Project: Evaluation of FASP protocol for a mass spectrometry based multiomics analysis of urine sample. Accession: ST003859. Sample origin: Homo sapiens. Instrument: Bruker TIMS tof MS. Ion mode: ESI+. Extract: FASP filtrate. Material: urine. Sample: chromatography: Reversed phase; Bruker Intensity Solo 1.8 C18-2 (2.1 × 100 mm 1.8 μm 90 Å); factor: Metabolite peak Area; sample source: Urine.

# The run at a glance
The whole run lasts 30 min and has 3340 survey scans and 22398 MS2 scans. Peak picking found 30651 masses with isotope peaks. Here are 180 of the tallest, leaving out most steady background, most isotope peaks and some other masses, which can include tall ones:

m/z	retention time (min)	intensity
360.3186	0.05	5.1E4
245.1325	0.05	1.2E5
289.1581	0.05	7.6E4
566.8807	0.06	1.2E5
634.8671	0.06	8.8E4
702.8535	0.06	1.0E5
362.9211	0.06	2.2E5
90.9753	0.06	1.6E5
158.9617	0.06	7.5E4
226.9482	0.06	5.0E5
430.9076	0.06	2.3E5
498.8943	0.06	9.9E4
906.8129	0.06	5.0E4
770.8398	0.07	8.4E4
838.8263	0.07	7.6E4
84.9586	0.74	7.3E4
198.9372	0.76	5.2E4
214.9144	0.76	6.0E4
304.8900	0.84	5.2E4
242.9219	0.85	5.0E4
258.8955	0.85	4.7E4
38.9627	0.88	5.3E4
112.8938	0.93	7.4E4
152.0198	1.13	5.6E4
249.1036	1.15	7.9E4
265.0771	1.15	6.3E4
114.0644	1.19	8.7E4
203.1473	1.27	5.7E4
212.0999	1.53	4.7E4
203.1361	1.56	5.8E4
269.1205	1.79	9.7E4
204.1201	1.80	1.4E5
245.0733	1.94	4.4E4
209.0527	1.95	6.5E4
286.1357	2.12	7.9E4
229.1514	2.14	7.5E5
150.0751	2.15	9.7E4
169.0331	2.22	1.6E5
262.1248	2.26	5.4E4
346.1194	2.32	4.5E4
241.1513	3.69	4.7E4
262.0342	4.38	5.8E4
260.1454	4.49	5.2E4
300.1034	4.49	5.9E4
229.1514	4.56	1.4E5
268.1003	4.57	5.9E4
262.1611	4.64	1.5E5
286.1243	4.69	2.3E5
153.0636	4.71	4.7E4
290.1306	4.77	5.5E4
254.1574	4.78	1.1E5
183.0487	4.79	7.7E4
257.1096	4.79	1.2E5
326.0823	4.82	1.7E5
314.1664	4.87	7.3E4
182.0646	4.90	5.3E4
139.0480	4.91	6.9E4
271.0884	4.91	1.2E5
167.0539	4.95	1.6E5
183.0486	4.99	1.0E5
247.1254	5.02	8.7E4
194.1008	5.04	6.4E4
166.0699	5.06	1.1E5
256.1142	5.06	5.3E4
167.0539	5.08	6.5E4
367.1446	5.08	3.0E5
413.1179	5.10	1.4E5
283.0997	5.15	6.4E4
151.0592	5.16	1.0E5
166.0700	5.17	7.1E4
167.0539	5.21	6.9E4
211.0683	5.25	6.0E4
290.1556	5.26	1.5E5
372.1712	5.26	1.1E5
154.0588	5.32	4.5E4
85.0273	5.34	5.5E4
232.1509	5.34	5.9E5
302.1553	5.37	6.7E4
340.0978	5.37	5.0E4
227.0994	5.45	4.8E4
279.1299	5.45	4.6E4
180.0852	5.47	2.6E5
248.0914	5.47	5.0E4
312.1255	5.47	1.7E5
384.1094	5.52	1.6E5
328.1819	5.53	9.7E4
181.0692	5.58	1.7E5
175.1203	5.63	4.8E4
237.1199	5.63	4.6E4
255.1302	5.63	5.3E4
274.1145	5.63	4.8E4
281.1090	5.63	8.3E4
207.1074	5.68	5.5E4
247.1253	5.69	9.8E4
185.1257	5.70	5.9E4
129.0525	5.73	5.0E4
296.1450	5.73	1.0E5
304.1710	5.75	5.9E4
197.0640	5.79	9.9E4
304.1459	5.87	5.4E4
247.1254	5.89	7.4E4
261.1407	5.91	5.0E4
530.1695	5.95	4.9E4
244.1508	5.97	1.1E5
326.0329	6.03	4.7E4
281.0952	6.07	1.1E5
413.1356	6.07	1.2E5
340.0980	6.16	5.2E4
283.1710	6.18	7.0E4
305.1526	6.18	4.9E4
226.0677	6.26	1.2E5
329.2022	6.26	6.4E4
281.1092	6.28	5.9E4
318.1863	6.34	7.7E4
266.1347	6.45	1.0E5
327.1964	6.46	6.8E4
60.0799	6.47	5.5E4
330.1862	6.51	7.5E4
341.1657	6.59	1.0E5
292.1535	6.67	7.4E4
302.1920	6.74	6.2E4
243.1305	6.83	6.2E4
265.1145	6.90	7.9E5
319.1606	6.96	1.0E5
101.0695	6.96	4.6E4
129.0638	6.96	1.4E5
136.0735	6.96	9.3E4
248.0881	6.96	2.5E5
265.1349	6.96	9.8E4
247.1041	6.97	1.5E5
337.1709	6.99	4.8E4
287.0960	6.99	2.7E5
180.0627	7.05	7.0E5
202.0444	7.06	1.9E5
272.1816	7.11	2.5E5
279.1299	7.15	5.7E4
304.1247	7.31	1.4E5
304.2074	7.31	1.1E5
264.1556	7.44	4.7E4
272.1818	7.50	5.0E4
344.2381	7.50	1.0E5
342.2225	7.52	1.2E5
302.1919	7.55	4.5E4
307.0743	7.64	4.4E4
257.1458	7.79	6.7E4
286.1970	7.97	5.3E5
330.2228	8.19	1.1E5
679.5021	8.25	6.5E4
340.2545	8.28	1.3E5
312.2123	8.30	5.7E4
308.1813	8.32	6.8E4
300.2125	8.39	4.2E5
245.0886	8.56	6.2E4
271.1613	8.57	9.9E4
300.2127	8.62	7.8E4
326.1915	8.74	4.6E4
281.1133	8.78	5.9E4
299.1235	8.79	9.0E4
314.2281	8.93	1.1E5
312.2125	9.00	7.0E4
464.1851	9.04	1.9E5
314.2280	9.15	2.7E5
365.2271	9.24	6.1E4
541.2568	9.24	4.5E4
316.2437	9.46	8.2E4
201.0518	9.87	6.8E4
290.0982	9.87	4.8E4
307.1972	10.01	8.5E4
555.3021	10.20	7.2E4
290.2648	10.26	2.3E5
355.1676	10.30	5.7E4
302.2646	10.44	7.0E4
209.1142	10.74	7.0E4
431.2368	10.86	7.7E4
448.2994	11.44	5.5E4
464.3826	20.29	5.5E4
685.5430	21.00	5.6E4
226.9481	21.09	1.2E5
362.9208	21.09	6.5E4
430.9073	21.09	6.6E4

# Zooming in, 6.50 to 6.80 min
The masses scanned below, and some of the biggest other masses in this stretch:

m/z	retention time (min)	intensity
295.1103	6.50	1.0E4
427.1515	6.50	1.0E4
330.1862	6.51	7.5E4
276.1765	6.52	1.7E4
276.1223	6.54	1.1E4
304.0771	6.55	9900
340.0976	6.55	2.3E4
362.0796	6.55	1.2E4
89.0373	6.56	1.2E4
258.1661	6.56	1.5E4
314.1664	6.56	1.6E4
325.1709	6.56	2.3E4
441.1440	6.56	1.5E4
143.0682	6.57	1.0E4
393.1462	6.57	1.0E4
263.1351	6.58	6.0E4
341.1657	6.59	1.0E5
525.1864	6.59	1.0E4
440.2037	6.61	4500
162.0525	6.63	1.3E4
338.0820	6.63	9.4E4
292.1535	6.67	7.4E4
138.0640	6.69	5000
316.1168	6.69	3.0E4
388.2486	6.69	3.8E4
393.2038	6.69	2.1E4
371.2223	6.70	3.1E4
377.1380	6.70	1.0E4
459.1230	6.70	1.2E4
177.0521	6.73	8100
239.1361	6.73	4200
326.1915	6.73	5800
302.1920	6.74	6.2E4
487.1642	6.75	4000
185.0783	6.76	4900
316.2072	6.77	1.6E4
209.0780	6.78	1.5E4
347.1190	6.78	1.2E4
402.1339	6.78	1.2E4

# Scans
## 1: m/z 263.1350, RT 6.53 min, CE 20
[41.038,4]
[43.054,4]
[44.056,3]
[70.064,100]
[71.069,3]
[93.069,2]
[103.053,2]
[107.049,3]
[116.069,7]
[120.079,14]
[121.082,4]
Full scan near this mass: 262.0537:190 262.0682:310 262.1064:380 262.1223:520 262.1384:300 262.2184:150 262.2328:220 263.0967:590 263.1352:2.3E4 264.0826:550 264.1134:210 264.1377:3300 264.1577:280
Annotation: Tentatively Prolylyphenylalanine, O=C(O)C(Cc1ccccc1)NC(=O)C1CCCN1 or a related isomer (C14H18N2O3, [M+H]+). Likely class: Carboxylic acids and derivatives.
Peaks:
120.079 C8H10N+
116.069 C5H10NO2+
70.064 C4H8N+
41.038 C3H5+

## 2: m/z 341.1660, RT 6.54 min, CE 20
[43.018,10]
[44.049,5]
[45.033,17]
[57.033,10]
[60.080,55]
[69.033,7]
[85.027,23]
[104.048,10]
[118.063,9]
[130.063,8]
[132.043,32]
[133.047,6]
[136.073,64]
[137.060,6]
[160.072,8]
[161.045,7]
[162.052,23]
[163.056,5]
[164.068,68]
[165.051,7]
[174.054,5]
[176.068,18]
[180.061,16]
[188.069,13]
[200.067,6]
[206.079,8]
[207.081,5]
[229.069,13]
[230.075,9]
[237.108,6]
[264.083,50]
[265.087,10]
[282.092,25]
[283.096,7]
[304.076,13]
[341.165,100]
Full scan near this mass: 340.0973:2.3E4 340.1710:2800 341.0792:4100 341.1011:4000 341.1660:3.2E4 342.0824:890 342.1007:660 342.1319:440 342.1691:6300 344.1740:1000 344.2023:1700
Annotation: Precursor loses C3H9N to 282.092. Fragments with one fitting formula: 60.080 C3H10N+, 57.033 C3H5O+, 45.033 C2H5O+, 44.049 C2H6N+, 43.018 C2H3O+.

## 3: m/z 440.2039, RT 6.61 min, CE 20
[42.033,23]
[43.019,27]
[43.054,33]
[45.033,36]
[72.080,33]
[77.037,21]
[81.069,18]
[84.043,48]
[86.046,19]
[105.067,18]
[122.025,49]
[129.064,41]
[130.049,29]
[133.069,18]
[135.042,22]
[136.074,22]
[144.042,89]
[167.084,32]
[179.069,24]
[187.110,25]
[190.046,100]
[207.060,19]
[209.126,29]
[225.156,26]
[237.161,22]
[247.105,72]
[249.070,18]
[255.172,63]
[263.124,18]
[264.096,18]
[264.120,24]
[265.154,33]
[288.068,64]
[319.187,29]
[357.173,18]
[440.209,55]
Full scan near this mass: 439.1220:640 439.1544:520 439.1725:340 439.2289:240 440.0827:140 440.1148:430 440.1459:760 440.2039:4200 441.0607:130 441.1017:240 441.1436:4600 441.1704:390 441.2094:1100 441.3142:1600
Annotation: Fragments with one fitting formula: 72.080 C4H10N+, 45.033 C2H5O+, 43.054 C3H7+, 43.019 C2H3O+, 42.033 C2H4N+.

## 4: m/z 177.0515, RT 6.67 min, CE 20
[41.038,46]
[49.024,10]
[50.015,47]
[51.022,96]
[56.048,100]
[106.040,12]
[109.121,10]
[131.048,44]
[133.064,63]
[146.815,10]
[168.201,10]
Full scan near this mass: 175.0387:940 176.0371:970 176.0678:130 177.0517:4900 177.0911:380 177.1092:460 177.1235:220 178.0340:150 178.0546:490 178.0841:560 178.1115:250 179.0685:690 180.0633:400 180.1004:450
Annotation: Tentative composition C10H9O3+. A better scan would help confirm this.
Peaks:
133.064 C9H9O+
131.048 C9H7O+
51.022 C4H3+
41.038 C3H5+

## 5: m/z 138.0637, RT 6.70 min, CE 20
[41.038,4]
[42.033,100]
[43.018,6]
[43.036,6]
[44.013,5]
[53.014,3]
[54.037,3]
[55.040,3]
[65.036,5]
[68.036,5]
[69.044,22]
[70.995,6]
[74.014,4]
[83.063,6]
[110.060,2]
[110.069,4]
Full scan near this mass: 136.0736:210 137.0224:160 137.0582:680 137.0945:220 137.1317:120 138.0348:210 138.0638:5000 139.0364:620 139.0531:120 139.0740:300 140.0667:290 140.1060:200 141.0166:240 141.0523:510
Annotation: Likely formula C6H7N3O ([M+H]+, ion C6H8N3O+). A better scan would help confirm this.
Peaks:
69.044 C3H5N2+
44.013 CH2NO+
43.018 C2H3O+
42.033 C2H4N+
41.038 C3H5+

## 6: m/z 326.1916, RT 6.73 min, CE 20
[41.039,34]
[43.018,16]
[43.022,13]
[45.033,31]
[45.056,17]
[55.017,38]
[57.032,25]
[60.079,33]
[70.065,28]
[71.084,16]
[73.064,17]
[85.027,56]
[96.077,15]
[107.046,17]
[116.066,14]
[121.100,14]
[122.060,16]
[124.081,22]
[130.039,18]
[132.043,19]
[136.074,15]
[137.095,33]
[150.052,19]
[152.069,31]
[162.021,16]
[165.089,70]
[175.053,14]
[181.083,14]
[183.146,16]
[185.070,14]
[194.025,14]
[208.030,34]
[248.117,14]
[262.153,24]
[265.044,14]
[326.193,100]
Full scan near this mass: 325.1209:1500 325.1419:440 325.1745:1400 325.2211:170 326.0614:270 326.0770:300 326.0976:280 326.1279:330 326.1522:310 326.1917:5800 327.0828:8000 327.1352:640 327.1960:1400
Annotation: Tentative composition C17H28NO5+. This spectrum alone may not be enough to confirm it.
Peaks:
326.193 C17H28NO5+ precursor
181.083 C10H13O3+
165.089 C10H13O2+
152.069 C8H10NO2+
150.052 C8H8NO2+
137.095 C9H13O+
136.074 C8H10NO+
132.043 C8H6NO+
122.060 C7H8NO+
121.100 C9H13+
85.027 C4H5O2+
73.064 C4H9O+
71.084 C5H11+
70.065 C4H8N+
60.079 C3H10N+
57.032 C3H5O+
55.017 C3H3O+
45.033 C2H5O+
43.018 C2H3O+
41.039 C3H5+

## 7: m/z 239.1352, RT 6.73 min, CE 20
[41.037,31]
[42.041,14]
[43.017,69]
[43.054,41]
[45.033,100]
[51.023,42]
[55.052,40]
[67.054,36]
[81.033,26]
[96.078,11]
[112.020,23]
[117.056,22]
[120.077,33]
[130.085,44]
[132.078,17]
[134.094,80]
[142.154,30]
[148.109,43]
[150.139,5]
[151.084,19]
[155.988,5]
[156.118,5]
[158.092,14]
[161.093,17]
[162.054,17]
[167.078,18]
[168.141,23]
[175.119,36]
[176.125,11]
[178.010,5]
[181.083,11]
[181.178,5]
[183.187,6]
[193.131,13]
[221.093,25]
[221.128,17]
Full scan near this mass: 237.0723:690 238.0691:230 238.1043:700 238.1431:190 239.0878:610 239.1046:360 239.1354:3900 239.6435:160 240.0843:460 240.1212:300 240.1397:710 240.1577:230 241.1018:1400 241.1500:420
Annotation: Tentative formulas, best first: C12H19N2O3+, score 0.52. If right, neutral C12H18N2O3, [M+H]+. Assuming C12H19N2O3+: assigned product ions: 221.128 C12H17N2O2+, 193.131 C11H17N2O+, 162.054 C9H8NO2+, 161.093 C11H13O+, 151.084 C8H11N2O+, 130.085 C6H12NO2+, 117.056 C5H9O3+, 81.033 C5H5O+, 67.054 C5H7+, 55.052 C4H7+, 51.023 C4H3+, 45.033 C2H5O+, 43.054 C3H7+, 43.017 C2H3O+, 41.037 C3H5+. Precursor loses CH2O2 to 193.131, CH2O2 + H2O to 175.119.

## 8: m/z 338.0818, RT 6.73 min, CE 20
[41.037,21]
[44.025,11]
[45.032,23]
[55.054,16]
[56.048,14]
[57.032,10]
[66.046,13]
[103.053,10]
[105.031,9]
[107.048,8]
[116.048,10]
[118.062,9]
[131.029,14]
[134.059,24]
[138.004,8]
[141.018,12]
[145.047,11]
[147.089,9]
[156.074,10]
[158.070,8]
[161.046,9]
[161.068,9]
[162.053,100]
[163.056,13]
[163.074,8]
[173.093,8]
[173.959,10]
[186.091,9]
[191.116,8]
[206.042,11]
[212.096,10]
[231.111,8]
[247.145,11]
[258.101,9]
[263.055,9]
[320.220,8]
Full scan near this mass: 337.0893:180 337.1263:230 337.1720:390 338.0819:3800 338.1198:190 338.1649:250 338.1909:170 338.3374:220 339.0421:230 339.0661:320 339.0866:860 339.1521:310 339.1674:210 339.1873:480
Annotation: Tentative composition C15H16NO8+. A better scan would help confirm this.
Peaks:
263.055 C13H11O6+
186.091 C12H12NO+
163.074 C10H11O2+
162.053 C9H8NO2+
145.047 C6H9O4+
141.018 C6H5O4+
138.004 C2H4NO6+
134.059 C8H8NO+
116.048 C8H6N+
107.048 C7H7O+
105.031 C7H5O+
103.053 C8H7+
57.032 C3H5O+
56.048 C3H6N+
55.054 C4H7+
45.032 C2H5O+
41.037 C3H5+

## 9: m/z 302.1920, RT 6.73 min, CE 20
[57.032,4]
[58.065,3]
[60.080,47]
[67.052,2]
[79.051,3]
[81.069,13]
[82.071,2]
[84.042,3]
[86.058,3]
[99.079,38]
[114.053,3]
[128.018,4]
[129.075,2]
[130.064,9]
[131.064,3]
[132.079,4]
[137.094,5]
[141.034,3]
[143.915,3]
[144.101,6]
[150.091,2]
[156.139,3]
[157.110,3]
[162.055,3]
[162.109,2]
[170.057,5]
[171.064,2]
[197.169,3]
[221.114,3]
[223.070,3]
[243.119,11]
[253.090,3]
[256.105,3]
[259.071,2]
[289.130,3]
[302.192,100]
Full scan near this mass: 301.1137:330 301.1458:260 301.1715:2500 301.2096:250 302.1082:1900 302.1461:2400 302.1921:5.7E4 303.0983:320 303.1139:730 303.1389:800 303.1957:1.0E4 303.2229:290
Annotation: Tentative composition C15H28NO5+.
Peaks:
302.192 C15H28NO5+ precursor
243.119 C12H19O5+
221.114 C13H17O3+
171.064 C8H11O4+
162.055 C9H8NO2+
156.139 C9H18NO+
150.091 C9H12NO+
144.101 C7H14NO2+
137.094 C9H13O+
132.079 C9H10N+
130.064 C9H8N+
114.053 C5H8NO2+
99.079 C6H11O+
86.058 C4H8NO+
84.042 C4H6NO+
81.069 C6H9+
60.080 C3H10N+
58.065 C3H8N+
57.032 C3H5O+

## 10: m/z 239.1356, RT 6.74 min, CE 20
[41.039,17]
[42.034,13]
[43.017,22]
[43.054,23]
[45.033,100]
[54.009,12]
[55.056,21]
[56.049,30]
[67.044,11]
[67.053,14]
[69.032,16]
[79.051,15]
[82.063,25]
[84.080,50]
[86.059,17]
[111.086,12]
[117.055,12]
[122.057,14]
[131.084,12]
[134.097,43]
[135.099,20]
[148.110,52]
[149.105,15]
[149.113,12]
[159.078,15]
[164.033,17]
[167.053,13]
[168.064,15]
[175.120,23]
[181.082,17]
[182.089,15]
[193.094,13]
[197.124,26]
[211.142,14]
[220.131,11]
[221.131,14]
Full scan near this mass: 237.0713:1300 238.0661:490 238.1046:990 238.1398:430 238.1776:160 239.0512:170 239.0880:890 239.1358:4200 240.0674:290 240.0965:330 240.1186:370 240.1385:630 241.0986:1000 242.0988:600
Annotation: Tentative formulas, best first: C12H19N2O3+, score 0.11. Precursor loses CO to 211.142, C2H2O to 197.124, C2H6O to 193.094, CH2O2 + H2O to 175.120. Fragments with one fitting formula: 86.059 C4H8NO+, 84.080 C5H10N+, 56.049 C3H6N+, 55.056 C4H7+, 45.033 C2H5O+, 43.054 C3H7+, 43.017 C2H3O+, 42.034 C2H4N+, 41.039 C3H5+. Possible markers: 84.080 (lysine or pipecolate immonium).

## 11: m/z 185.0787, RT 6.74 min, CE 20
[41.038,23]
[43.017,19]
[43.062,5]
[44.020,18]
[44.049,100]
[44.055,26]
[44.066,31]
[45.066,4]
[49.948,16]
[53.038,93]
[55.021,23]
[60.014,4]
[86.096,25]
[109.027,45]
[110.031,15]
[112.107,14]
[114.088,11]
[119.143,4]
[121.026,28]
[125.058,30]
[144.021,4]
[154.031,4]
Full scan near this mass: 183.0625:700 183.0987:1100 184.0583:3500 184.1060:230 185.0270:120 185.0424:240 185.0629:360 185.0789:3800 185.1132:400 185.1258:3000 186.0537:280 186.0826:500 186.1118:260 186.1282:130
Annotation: Precursor loses C2H4O2 to 125.058, C5H8O4 to 53.038. Fragments with one fitting formula: 44.049 C2H6N+, 43.017 C2H3O+, 41.038 C3H5+. The spectrum may be mixed.

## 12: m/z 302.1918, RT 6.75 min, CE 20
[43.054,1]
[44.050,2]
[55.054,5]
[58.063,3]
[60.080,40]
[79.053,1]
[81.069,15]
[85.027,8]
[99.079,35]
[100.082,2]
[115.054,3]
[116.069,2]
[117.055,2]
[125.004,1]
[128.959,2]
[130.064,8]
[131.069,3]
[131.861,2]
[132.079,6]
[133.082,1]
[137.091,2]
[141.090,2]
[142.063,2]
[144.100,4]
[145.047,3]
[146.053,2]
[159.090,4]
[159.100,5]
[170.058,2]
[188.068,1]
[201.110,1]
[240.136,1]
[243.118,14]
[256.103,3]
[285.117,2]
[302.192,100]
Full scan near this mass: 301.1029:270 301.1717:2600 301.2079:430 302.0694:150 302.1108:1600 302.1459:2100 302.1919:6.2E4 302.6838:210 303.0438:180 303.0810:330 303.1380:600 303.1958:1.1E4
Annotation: Likely formula C15H27NO5 ([M+H]+, ion C15H28NO5+).
Candidates for C15H27NO5 [M+H]+, with the chance of each:
CC1CCCC(CC(=O)OC(CC(=O)[O-])C[N+](C)(C)C)O1 (in silico): 12%
CCC1CCC(CC(=O)OC(CC(=O)[O-])C[N+](C)(C)C)O1 (in silico): 3%
other: 85%
Peaks:
302.192 C15H28NO5+ precursor
159.100 C8H15O3+
144.100 C7H14NO2+
142.063 C10H8N+
141.090 C8H13O2+
132.079 C9H10N+
130.064 C9H8N+
117.055 C5H9O3+
116.069 C5H10NO2+
115.054 C9H7+
99.079 C6H11O+
85.027 C4H5O2+
81.069 C6H9+
60.080 C3H10N+
58.063 C3H8N+
55.054 C4H7+
44.050 C2H6N+

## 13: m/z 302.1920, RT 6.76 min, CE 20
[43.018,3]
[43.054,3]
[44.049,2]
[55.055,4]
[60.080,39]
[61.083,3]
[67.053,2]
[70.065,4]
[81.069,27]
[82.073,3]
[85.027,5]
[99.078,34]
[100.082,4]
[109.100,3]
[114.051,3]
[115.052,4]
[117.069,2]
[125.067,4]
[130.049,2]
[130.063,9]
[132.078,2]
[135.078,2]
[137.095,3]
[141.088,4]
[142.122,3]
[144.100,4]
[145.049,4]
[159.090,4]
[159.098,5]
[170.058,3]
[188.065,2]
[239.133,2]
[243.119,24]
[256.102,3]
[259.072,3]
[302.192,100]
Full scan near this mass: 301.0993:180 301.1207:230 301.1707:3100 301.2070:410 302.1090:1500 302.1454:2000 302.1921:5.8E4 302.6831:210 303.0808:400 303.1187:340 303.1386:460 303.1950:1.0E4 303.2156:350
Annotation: Likely formula C15H27NO5 ([M+H]+, ion C15H28NO5+).
Peaks:
302.192 C15H28NO5+ precursor
243.119 C12H19O5+
145.049 C6H9O4+
144.100 C7H14NO2+
142.122 C8H16NO+
137.095 C9H13O+
135.078 C9H11O+
132.078 C9H10N+
130.063 C9H8N+
130.049 C5H8NO3+
117.069 C9H9+
115.052 C9H7+
109.100 C8H13+
99.078 C6H11O+
85.027 C4H5O2+
81.069 C6H9+
70.065 C4H8N+
67.053 C5H7+
60.080 C3H10N+
55.055 C4H7+
44.049 C2H6N+
43.054 C3H7+
43.018 C2H3O+

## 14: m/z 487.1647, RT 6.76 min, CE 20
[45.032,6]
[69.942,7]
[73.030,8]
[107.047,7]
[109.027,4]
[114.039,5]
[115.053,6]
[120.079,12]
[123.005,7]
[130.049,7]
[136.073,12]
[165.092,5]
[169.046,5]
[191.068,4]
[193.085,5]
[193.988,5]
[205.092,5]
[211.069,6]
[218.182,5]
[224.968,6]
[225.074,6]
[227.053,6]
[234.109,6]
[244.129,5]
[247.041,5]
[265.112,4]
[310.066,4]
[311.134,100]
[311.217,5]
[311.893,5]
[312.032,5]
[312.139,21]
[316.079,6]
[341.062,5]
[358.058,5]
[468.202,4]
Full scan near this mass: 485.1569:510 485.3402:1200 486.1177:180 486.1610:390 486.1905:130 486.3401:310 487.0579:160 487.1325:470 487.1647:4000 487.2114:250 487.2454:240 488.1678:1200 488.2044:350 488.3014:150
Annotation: Tentative formulas, best first: C19H27N4O11+, score 0.19. Precursor loses C6H8O6 to 311.134. Fragments with one fitting formula: 73.030 C3H5O2+, 45.032 C2H5O+.

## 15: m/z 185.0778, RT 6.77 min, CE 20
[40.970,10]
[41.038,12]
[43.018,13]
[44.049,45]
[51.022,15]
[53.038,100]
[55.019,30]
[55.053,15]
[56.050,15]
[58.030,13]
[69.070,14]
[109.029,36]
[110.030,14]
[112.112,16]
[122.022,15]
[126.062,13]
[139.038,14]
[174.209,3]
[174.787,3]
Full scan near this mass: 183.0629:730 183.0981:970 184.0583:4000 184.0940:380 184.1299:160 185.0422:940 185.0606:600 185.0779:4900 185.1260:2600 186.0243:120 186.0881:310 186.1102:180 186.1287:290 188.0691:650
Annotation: Fragments with one fitting formula: 69.070 C5H9+, 55.053 C4H7+, 44.049 C2H6N+, 43.018 C2H3O+, 41.038 C3H5+.

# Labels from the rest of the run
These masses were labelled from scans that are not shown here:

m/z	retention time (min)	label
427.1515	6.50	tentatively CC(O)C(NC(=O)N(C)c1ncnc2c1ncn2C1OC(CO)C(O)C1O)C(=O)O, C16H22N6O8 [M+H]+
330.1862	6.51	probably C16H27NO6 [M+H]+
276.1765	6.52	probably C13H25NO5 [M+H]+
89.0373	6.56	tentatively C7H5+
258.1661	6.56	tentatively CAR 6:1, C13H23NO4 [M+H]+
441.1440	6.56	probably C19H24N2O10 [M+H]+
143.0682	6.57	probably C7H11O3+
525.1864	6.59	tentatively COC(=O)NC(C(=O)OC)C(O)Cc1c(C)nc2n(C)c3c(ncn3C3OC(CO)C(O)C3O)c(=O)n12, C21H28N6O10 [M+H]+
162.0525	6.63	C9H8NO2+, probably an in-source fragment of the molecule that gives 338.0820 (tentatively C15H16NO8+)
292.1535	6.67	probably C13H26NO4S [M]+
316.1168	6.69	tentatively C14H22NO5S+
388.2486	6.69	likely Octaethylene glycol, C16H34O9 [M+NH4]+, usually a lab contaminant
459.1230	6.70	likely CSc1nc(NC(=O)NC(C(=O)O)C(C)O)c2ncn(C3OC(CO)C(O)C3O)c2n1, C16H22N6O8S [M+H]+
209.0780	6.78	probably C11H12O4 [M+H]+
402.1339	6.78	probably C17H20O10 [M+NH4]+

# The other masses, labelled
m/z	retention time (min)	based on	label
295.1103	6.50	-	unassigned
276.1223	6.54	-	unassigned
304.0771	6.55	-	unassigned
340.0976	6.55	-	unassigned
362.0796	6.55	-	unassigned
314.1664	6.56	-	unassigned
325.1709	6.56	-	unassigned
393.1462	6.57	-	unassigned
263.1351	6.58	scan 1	tentatively Prolylyphenylalanine or an isomer, C14H18N2O3 [M+H]+
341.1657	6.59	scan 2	unassigned
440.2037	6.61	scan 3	unassigned
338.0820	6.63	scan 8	tentatively C15H16NO8+
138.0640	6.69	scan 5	probably C6H7N3O [M+H]+
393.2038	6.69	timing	probably [M+Na]+ of the molecule that gives 388.2486 (likely Octaethylene glycol), usually a lab contaminant
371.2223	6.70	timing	probably [M+H]+ of the molecule that gives 388.2486 (likely Octaethylene glycol), usually a lab contaminant
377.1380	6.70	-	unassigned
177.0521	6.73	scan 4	tentatively C10H9O3+
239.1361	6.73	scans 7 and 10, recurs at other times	unassigned (perhaps background, or a peak's tail)
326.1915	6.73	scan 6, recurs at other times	tentatively C17H28NO5+ (perhaps background, or a peak's tail)
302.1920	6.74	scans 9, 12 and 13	probably C15H27NO5 [M+H]+
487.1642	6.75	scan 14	unassigned
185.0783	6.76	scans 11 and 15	unassigned
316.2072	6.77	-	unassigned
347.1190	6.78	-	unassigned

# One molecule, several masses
- At 6.69 min, 3 masses probably come from one molecule, likely Octaethylene glycol (C16H34O9), usually a lab contaminant: 388.2486 [M+NH4]+, 371.2223 [M+H]+ and 393.2038 [M+Na]+.